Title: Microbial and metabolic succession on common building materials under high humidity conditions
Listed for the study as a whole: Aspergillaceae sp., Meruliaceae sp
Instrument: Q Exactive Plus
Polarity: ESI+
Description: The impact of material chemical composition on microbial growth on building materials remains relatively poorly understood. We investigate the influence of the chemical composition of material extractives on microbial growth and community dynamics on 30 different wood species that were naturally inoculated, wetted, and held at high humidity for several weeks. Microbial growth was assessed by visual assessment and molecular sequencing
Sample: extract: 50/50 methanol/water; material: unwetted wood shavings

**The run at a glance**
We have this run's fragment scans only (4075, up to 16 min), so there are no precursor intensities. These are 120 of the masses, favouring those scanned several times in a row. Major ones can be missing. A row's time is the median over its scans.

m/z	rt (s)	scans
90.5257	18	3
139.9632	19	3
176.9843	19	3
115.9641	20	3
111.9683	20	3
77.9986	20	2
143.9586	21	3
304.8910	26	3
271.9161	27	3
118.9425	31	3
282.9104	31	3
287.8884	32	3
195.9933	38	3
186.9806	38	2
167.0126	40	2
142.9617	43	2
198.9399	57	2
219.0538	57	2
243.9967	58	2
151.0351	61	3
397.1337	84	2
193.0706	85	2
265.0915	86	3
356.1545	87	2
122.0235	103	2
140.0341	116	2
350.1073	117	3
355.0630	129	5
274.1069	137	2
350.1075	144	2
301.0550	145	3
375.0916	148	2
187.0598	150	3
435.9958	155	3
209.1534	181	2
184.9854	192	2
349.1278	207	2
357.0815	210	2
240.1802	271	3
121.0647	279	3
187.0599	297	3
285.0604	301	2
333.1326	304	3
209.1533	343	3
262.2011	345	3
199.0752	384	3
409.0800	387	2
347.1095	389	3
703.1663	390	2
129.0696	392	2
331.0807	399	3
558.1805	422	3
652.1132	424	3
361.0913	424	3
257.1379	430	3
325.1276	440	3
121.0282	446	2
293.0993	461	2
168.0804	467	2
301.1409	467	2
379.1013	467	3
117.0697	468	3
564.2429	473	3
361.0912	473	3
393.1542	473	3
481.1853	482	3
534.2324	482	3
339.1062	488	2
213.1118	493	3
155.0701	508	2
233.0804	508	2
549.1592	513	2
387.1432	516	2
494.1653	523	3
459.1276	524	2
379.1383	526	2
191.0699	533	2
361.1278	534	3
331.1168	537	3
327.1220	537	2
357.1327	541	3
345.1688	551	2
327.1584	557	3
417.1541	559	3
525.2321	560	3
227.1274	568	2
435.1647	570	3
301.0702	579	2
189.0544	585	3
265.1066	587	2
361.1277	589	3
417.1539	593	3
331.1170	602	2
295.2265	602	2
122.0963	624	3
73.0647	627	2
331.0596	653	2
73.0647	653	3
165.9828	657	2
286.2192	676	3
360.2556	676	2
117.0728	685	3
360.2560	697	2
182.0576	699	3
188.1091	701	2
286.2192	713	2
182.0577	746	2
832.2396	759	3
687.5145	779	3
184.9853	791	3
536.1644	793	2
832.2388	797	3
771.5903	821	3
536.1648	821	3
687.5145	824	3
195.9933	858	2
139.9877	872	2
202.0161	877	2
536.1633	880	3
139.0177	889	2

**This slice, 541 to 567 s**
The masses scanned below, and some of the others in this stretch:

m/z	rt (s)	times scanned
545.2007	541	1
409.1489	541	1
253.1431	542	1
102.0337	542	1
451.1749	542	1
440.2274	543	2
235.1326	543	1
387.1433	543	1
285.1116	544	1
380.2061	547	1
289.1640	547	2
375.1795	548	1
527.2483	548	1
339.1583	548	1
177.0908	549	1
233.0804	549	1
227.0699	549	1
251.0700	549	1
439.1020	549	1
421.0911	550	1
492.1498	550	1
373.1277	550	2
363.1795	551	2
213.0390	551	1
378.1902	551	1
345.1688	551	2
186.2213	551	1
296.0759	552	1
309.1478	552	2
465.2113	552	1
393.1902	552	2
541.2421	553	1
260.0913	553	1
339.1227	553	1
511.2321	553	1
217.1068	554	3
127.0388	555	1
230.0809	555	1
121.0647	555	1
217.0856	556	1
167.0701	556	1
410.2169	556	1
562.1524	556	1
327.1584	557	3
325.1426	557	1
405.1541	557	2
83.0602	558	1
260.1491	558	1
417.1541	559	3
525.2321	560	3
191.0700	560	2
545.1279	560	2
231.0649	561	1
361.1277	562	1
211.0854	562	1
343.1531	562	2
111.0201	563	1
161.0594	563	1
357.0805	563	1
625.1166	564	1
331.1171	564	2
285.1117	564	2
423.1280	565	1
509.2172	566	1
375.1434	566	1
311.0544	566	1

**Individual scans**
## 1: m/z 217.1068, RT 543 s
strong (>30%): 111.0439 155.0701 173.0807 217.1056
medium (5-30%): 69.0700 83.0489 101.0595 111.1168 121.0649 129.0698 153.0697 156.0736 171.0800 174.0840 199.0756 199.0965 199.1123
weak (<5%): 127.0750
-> Composition C10H17O5+; not identified further.
Fragment ions:
69.0700: C5H9+ loss of C5H8O5
83.0489: C5H7O+ loss of C5H10O4
101.0595: C5H9O2+ loss of C5H8O3
111.0439: C6H7O2+ loss of C4H10O3
111.1168: C8H15+ loss of C2H2O5
121.0649: C8H9O+
155.0701: C8H11O3+ loss of C2H6O2
173.0807: C8H13O4+ loss of C2H4O
199.0965: C10H15O4+ loss of H2O
217.1056: precursor

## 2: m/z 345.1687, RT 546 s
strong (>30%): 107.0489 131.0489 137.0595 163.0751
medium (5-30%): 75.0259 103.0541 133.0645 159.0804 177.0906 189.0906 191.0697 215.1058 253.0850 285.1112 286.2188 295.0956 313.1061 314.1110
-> [M+H]+ of C20H24O5; best candidate, uncertain: COc1cc(CCC(O)CC(=O)CCc2ccc(O)cc2)ccc1O.
Fragment ions:
103.0541: C8H7+
107.0489: C7H7O+
131.0489: C9H7O+
133.0645: C9H9O+
137.0595: C8H9O2+
159.0804: C11H11O+ loss of C9H14O4
163.0751: C10H11O2+ loss of C10H14O3
177.0906: C11H13O2+ loss of C9H12O3
189.0906: C12H13O2+ loss of C8H12O3
191.0697: C11H11O3+ loss of C9H14O2
215.1058: C14H15O2+ loss of C6H10O3
285.1112: C17H17O4+ loss of C3H8O
Possible structures for C20H24O5 [M+H]+ (probability):
0.51 COc1cc(CCC(O)CC(=O)CCc2ccc(O)cc2)ccc1O
0.49 not listed

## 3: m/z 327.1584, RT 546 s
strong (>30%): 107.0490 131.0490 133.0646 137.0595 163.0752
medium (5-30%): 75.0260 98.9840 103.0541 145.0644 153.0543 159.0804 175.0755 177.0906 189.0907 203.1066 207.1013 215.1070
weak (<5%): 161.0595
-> Composition C20H23O4+; not identified further. Another ion of the same compound would help confirm this.
Fragment ions:
103.0541: C8H7+
107.0490: C7H7O+
131.0490: C9H7O+ loss of C11H16O3
133.0646: C9H9O+ loss of C11H14O3
137.0595: C8H9O2+ loss of C12H14O2
145.0644: C10H9O+ loss of C10H14O3
153.0543: C8H9O3+ loss of C12H14O
159.0804: C11H11O+ loss of C9H12O3
161.0595: C10H9O2+ loss of C10H14O2
163.0752: C10H11O2+ loss of C10H12O2
175.0755: C11H11O2+ loss of C9H12O2
177.0906: C11H13O2+ loss of C9H10O2
189.0907: C12H13O2+ loss of C8H10O2
203.1066: C13H15O2+ loss of C7H8O2
207.1013: C12H15O3+ loss of C8H8O
215.1070: C14H15O2+ loss of C6H8O2

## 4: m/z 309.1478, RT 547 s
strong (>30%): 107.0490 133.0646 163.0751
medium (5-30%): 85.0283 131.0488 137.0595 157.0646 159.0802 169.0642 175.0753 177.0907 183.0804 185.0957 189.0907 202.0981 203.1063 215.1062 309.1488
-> Appears at about the same time as scan 2, and together they fit one molecule, C20H24O5, as [M+H]+ there and [M+H-2H2O]+ here. That would make the ion C20H21O3+.
Fragment ions:
85.0283: C4H5O2+
107.0490: C7H7O+
131.0488: C9H7O+ loss of C11H14O2
133.0646: C9H9O+ loss of C11H12O2
137.0595: C8H9O2+ loss of C12H12O
157.0646: C11H9O+ loss of C9H12O2
159.0802: C11H11O+ loss of C9H10O2
163.0751: C10H11O2+ loss of C10H10O
169.0642: C12H9O+ loss of C8H12O2
175.0753: C11H11O2+ loss of C9H10O
177.0907: C11H13O2+ loss of C9H8O
183.0804: C13H11O+ loss of C7H10O2
185.0957: C13H13O+ loss of C7H8O2
189.0907: C12H13O2+ loss of C8H8O
203.1063: C13H15O2+ loss of C7H6O
215.1062: C14H15O2+ loss of C6H6O
309.1488: precursor

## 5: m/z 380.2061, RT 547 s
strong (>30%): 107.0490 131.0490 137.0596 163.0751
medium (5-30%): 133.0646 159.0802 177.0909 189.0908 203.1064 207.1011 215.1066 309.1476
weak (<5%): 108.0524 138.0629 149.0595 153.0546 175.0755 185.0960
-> [M+NH4]+ of C20H26O6; a weak lead is Secoisolariciresinol, COc1cc(CC(CO)C(CO)Cc2ccc(O)c(OC)c2)ccc1O or something close to it. Likely class: Dibenzylbutane lignans.
Fragment ions:
107.0490: C7H7O+
131.0490: C9H7O+
133.0646: C9H9O+
137.0596: C8H9O2+
149.0595: C9H9O2+
153.0546: C8H9O3+
159.0802: C11H11O+
163.0751: C10H11O2+
177.0909: C11H13O2+
185.0960: C13H13O+ loss of C7H17NO5
189.0908: C12H13O2+ loss of C8H17NO4
203.1064: C13H15O2+ loss of C7H15NO4
207.1011: C12H15O3+ loss of C8H15NO3
215.1066: C14H15O2+ loss of C6H15NO4
309.1476: C20H21O3+
Possible structures for C20H26O6 [M+NH4]+ (probability):
0.22 Secoisolariciresinol, COc1cc(CC(CO)C(CO)Cc2ccc(O)c(OC)c2)ccc1O
0.04 Tetrahydrodehydrodiconiferyl alcohol, COc1cc(CC(CO)c2cc(CCCO)cc(OC)c2O)ccc1O
0.74 not listed

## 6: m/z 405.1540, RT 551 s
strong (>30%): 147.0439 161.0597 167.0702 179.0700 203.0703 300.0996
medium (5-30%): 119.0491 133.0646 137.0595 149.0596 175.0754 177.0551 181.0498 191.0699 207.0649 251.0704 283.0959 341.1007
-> C21H25O8+; most likely C21H24O8 as [M+H]+. No structure assigned.
Fragment ions:
119.0491: C8H7O+
133.0646: C9H9O+
137.0595: C8H9O2+
147.0439: C9H7O2+
149.0596: C9H9O2+
161.0597: C10H9O2+
167.0702: C9H11O3+
175.0754: C11H11O2+
177.0551: C10H9O3+
179.0700: C10H11O3+
181.0498: C9H9O4+
191.0699: C11H11O3+
203.0703: C12H11O3+
207.0649: C11H11O4+ loss of C10H14O4
283.0959: C17H15O4+ loss of C4H10O4
300.0996: C17H16O5+•
341.1007: C19H17O6+
Possible structures for C21H24O8 [M+H]+ (probability):
0.12 Nitidanin, COc1cc(C2Oc3cc(C=CCO)cc(OC)c3OC2CO)cc(OC)c1O
0.04 COc1cc(C=CC=O)ccc1OC(CO)C(O)c1cc(OC)c(O)c(OC)c1
0.84 not listed

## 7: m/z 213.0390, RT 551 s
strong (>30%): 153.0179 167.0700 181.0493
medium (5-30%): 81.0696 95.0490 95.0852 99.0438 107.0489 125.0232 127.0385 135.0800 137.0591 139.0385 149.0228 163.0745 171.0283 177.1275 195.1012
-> Best ion formula, uncertain: C9H9O6+.

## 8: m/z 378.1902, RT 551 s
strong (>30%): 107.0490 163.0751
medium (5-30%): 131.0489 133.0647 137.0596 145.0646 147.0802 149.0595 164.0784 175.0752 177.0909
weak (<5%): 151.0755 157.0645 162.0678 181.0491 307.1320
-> Level 3: related to the [M+NH4]+ ion of 4-[(1S,2S)-1-hydroxy-2-[2-methoxy-4-[(E)-prop-1-enyl]phenoxy]propyl]-2-methoxyphenol, CC=Cc1ccc(OC(C)C(O)c2ccc(O)c(OC)c2)c(OC)c1, with +O (+15.9949 Da). (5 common, 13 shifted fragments) Ion C20H28NO6+, neutral C20H24O6. The link is tentative.
Fragment ions:
107.0490: C7H7O+
131.0489: C9H7O+
133.0647: C9H9O+
137.0596: C8H9O2+
145.0646: C10H9O+
147.0802: C10H11O+
149.0595: C9H9O2+
151.0755: C9H11O2+
163.0751: C10H11O2+
175.0752: C11H11O2+
177.0909: C11H13O2+

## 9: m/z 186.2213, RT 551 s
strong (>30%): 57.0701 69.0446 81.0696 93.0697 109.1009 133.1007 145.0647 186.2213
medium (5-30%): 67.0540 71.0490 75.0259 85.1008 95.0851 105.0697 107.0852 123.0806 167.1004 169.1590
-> Composition C12H28N+; not identified further. Much of the strong signal is not assigned to this ion.

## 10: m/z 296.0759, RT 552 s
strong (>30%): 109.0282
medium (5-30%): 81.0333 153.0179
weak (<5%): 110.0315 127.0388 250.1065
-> Composition C13H14NO7+; not identified further.
Fragment ions:
81.0333: C5H5O+
109.0282: C6H5O2+ loss of C7H9NO5
153.0179: C7H5O4+ loss of C6H9NO3

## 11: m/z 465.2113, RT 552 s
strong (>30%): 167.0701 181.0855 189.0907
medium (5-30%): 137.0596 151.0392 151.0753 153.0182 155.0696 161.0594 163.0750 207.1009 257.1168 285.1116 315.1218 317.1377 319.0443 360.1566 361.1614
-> C24H33O9+; most likely C24H32O9 as [M+H]+. No structure assigned.
Fragment ions:
137.0596: C8H9O2+
151.0392: C8H7O3+
151.0753: C9H11O2+
153.0182: C7H5O4+
155.0696: C8H11O3+
161.0594: C10H9O2+
163.0750: C10H11O2+
167.0701: C9H11O3+
181.0855: C10H13O3+
189.0907: C12H13O2+
207.1009: C12H15O3+
257.1168: C16H17O3+
285.1116: C17H17O4+ loss of C7H16O5
315.1218: C18H19O5+ loss of C6H14O4
317.1377: C18H21O5+ loss of C6H12O4
360.1566: C20H24O6+•

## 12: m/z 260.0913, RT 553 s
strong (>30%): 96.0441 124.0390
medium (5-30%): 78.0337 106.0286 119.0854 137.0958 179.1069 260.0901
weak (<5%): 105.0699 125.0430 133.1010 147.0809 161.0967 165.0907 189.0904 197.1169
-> Best ion formula, uncertain: C14H14NO4+.
Fragment ions:
78.0337: C5H4N+ loss of C9H10O4
96.0441: C5H6NO+ loss of C9H8O3
106.0286: C6H4NO+ loss of C8H10O3
119.0854: C9H11+ loss of C5H3NO4
124.0390: C6H6NO2+ loss of C8H8O2
260.0901: precursor

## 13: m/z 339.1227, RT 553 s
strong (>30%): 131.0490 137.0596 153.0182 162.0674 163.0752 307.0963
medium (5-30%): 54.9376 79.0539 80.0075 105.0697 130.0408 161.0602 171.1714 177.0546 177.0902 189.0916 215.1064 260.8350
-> Best ion formula, uncertain: C20H19O5+.
Fragment ions:
79.0539: C6H7+
105.0697: C8H9+
131.0490: C9H7O+
137.0596: C8H9O2+
153.0182: C7H5O4+ loss of C13H14O
161.0602: C10H9O2+ loss of C10H10O3
162.0674: C10H10O2+•
163.0752: C10H11O2+ loss of C10H8O3
177.0546: C10H9O3+ loss of C10H10O2
177.0902: C11H13O2+ loss of C9H6O3
189.0916: C12H13O2+ loss of C8H6O3
215.1064: C14H15O2+ loss of C6H4O3
307.0963: C19H15O4+ loss of CH4O

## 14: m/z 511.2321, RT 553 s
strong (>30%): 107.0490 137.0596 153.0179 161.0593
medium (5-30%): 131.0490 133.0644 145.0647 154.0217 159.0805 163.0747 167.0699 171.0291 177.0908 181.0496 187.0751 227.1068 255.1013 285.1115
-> Best ion formula, uncertain: C29H35O8+.
Fragment ions:
107.0490: C7H7O+
131.0490: C9H7O+
133.0644: C9H9O+
137.0596: C8H9O2+
145.0647: C10H9O+
153.0179: C7H5O4+
159.0805: C11H11O+
161.0593: C10H9O2+
163.0747: C10H11O2+
167.0699: C9H11O3+
171.0291: C7H7O5+
177.0908: C11H13O2+
181.0496: C9H9O4+
187.0751: C12H11O2+
227.1068: C15H15O2+
255.1013: C16H15O3+
285.1115: C17H17O4+

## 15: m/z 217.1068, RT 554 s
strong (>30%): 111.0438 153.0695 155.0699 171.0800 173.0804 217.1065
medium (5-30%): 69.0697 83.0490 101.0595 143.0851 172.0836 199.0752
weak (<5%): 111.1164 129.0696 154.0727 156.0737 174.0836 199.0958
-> Composition C10H17O5+; not identified further. A better scan would help confirm this.

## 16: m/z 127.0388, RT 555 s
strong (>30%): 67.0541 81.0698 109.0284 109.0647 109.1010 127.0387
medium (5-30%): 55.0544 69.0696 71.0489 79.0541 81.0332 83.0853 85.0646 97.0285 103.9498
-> Best ion formula, uncertain: C6H7O3+. Much of the strong signal is not assigned to this ion.

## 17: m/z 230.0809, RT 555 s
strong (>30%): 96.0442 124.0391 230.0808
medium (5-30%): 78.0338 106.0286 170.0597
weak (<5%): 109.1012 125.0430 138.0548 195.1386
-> C13H12NO3+; most likely C13H11NO3 as [M+H]+. No structure assigned.
Fragment ions:
78.0338: C5H4N+ loss of C8H8O3
96.0442: C5H6NO+ loss of C8H6O2
106.0286: C6H4NO+ loss of C7H8O2
124.0391: C6H6NO2+ loss of C7H6O
170.0597: C11H8NO+ loss of C2H4O2
230.0808: precursor
Possible structures for C13H11NO3 [M+H]+ (probability):
0.19 (4-methoxyphenyl) pyridine-2-carboxylate, COc1ccc(OC(=O)c2ccccn2)cc1
0.04 (2-methoxyphenyl) pyridine-2-carboxylate, COc1ccccc1OC(=O)c1ccccn1
0.77 not listed

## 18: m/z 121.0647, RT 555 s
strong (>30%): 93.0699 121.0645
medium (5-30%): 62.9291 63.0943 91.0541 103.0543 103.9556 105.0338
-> Composition C8H9O+; not identified further. Possibly formed in the source.
Fragment ions:
91.0541: C7H7+ loss of CH2O
93.0699: C7H9+ loss of CO
103.0543: C8H7+ loss of H2O
105.0338: C7H5O+ loss of CH4
121.0645: precursor

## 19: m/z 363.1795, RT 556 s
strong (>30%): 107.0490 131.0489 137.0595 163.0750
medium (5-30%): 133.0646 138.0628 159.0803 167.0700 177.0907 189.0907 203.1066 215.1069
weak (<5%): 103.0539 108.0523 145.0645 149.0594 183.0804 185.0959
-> Elutes with scan 5, and together they fit one molecule, C20H26O6, as [M+NH4]+ there and [M+H]+ here. That would make the ion C20H27O6+.
Fragment ions:
103.0539: C8H7+
107.0490: C7H7O+
131.0489: C9H7O+
133.0646: C9H9O+
137.0595: C8H9O2+
145.0645: C10H9O+
149.0594: C9H9O2+
159.0803: C11H11O+
163.0750: C10H11O2+
167.0700: C9H11O3+ loss of C11H16O3
177.0907: C11H13O2+ loss of C9H14O4
183.0804: C13H11O+ loss of C7H16O5
189.0907: C12H13O2+ loss of C8H14O4
203.1066: C13H15O2+ loss of C7H12O4
215.1069: C14H15O2+ loss of C6H12O4

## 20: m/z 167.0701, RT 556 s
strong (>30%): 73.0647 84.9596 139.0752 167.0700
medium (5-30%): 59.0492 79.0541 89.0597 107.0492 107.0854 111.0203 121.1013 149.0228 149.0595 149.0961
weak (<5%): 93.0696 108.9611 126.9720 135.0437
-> Best ion formula, uncertain: C9H11O3+. Possibly formed in the source.

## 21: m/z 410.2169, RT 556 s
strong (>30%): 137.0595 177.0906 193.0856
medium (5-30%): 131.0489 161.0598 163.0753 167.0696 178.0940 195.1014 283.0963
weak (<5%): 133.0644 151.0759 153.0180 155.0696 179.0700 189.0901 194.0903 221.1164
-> C21H32NO7+; most likely C21H28O7 as [M+NH4]+. No structure assigned.
Fragment ions:
131.0489: C9H7O+
137.0595: C8H9O2+
161.0598: C10H9O2+
163.0753: C10H11O2+
167.0696: C9H11O3+
177.0906: C11H13O2+
193.0856: C11H13O3+
195.1014: C11H15O3+

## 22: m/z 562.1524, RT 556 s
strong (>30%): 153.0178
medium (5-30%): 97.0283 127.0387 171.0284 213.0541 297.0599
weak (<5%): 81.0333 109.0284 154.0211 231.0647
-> Low-mass fragments fit 171.0284 C7H7O5+, 127.0387 C6H7O3+, 97.0283 C5H5O2+. Formula candidates: C30H28NO8S+, score 0.38.

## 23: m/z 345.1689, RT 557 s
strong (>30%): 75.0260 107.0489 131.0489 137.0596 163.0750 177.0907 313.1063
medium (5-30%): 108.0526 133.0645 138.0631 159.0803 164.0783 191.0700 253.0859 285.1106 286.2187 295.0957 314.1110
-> C20H25O5+; most likely C20H24O5 as [M+H]+. No structure assigned. A better scan would help confirm this.
Fragment ions:
107.0489: C7H7O+
131.0489: C9H7O+
133.0645: C9H9O+
137.0596: C8H9O2+
159.0803: C11H11O+ loss of C9H14O4
163.0750: C10H11O2+ loss of C10H14O3
177.0907: C11H13O2+ loss of C9H12O3
191.0700: C11H11O3+ loss of C9H14O2

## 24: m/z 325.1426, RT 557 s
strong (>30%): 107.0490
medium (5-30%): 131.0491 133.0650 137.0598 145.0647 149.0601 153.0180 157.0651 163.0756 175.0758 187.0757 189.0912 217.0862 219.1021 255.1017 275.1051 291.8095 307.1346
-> Composition C20H21O4+; not identified further.
Fragment ions:
107.0490: C7H7O+
131.0491: C9H7O+ loss of C11H14O3
133.0650: C9H9O+ loss of C11H12O3
137.0598: C8H9O2+ loss of C12H12O2
145.0647: C10H9O+ loss of C10H12O3
149.0601: C9H9O2+ loss of C11H12O2
153.0180: C7H5O4+ loss of C13H16
157.0651: C11H9O+ loss of C9H12O3
163.0756: C10H11O2+ loss of C10H10O2
175.0758: C11H11O2+ loss of C9H10O2
187.0757: C12H11O2+ loss of C8H10O2
189.0912: C12H13O2+ loss of C8H8O2
217.0862: C13H13O3+ loss of C7H8O
219.1021: C13H15O3+ loss of C7H6O
255.1017: C16H15O3+ loss of C4H6O

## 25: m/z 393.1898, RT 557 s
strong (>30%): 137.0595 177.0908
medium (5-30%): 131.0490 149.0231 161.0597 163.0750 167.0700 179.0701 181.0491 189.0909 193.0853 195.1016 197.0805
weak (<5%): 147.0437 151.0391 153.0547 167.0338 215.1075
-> Comes out with scan 21, and the two masses fit one molecule, C21H28O7, as [M+NH4]+ there and [M+H]+ here. That would make the ion C21H29O7+.
Fragment ions:
131.0490: C9H7O+
137.0595: C8H9O2+
149.0231: C8H5O3+
161.0597: C10H9O2+
163.0750: C10H11O2+
167.0700: C9H11O3+
177.0908: C11H13O2+
179.0701: C10H11O3+
181.0491: C9H9O4+
189.0909: C12H13O2+
193.0853: C11H13O3+
195.1016: C11H15O3+ loss of C10H14O4
197.0805: C10H13O4+ loss of C11H16O3

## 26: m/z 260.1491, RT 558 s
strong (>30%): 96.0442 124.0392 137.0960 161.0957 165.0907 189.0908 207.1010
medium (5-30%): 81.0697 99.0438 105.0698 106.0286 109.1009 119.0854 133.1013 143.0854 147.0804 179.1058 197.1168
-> Composition C12H22NO5+; not identified further.
Fragment ions:
81.0697: C6H9+ loss of C6H13NO5
99.0438: C5H7O2+ loss of C7H15NO3
105.0698: C8H9+
109.1009: C8H13+ loss of C4H9NO5
119.0854: C9H11+
133.1013: C10H13+
137.0960: C9H13O+ loss of C3H9NO4
143.0854: C11H11+
147.0804: C10H11O+
161.0957: C11H13O+
165.0907: C10H13O2+
179.1058: C11H15O2+
189.0908: C12H13O2+
197.1168: C11H17O3+ loss of CH5NO2
207.1010: C12H15O3+ loss of 2 H2O + NH3

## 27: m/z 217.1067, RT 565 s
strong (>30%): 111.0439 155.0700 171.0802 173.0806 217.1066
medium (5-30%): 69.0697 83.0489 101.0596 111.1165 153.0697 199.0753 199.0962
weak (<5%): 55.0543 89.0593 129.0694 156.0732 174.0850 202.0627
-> C10H17O5+; most likely C10H16O5 as [M+H]+. No structure assigned.
Fragment ions:
69.0697: C5H9+ loss of C5H8O5
83.0489: C5H7O+ loss of C5H10O4
101.0596: C5H9O2+ loss of C5H8O3
111.0439: C6H7O2+ loss of C4H10O3
111.1165: C8H15+ loss of C2H2O5
155.0700: C8H11O3+ loss of C2H6O2
173.0806: C8H13O4+ loss of C2H4O
199.0962: C10H15O4+ loss of H2O
217.1066: precursor

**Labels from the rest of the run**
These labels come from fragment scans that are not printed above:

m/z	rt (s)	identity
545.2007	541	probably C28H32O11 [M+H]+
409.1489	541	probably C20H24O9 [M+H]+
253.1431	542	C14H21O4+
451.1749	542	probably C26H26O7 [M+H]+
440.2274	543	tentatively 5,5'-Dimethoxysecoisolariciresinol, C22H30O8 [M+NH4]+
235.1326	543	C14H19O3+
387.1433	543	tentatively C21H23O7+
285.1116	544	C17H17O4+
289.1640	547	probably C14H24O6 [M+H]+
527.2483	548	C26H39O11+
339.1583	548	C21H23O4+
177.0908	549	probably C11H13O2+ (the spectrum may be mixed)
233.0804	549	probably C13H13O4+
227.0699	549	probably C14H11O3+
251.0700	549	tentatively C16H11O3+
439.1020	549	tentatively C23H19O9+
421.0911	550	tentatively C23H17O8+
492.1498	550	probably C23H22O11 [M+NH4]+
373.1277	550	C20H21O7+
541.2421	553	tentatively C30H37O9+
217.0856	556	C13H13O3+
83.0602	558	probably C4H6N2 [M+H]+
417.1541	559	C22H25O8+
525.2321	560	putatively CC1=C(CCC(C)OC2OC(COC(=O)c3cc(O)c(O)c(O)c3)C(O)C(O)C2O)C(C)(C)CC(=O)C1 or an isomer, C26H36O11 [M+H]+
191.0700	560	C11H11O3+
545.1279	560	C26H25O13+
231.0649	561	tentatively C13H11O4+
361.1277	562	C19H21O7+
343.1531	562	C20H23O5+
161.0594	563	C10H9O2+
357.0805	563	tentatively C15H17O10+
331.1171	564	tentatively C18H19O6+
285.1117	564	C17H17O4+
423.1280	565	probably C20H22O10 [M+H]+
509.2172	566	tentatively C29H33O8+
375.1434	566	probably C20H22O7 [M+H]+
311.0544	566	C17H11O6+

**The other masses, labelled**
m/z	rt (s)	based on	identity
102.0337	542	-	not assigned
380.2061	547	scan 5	tentatively Secoisolariciresinol or an isomer, C20H26O6 [M+NH4]+
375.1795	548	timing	probably [M+H-H2O]+ of the molecule that gives 393.1902 (C21H28O7)
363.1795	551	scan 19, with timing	probably [M+H]+ of the molecule that gives 380.2061 (tentatively Secoisolariciresinol or an isomer)
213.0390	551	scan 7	tentatively C9H9O6+
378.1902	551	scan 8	probably C20H24O6 [M+NH4]+
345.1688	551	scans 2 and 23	tentatively COc1cc(CCC(O)CC(=O)CCc2ccc(O)cc2)ccc1O, C20H24O5 [M+H]+
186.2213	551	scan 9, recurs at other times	probably C12H28N+ (the spectrum may be mixed) (perhaps background, or a peak's tail)
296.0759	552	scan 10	C13H14NO7+
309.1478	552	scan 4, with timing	probably [M+H-2H2O]+ of the molecule that gives 345.1688 (tentatively COc1cc(CCC(O)CC(=O)CCc2ccc(O)cc2)ccc1O)
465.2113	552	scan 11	probably C24H32O9 [M+H]+
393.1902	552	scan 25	probably C21H28O7 [M+H]+
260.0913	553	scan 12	tentatively C14H14NO4+
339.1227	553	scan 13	tentatively C20H19O5+
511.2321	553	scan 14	tentatively C29H35O8+
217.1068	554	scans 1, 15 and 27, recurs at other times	probably C10H16O5 [M+H]+ (perhaps background, or a peak's tail)
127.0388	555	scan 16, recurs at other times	tentatively C6H7O3+ (the spectrum may be mixed) (perhaps background, or a peak's tail)
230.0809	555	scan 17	probably C13H11NO3 [M+H]+
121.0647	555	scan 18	C8H9O+
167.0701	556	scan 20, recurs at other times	tentatively C9H11O3+ (perhaps background, or a peak's tail)
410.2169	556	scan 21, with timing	probably [M+NH4]+ of the molecule that gives 393.1902 (C21H28O7)
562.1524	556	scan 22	not assigned
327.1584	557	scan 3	probably C20H23O4+
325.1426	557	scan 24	C20H21O4+
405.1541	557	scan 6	probably C21H24O8 [M+H]+
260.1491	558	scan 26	C12H22NO5+
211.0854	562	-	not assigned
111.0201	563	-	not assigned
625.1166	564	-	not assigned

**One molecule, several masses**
- At 547 s, 2 masses probably come from one molecule, tentatively Secoisolariciresinol or an isomer (C20H26O6): 380.2061 [M+NH4]+ and 363.1795 [M+H]+.
- At 551 s, 2 masses probably come from one molecule, tentatively COc1cc(CCC(O)CC(=O)CCc2ccc(O)cc2)ccc1O (C20H24O5): 345.1688 [M+H]+ and 309.1478 [M+H-2H2O]+.
- At 552 s, 3 masses probably come from one molecule, C21H28O7: 393.1902 [M+H]+, 410.2169 [M+NH4]+ and 375.1795 [M+H-H2O]+.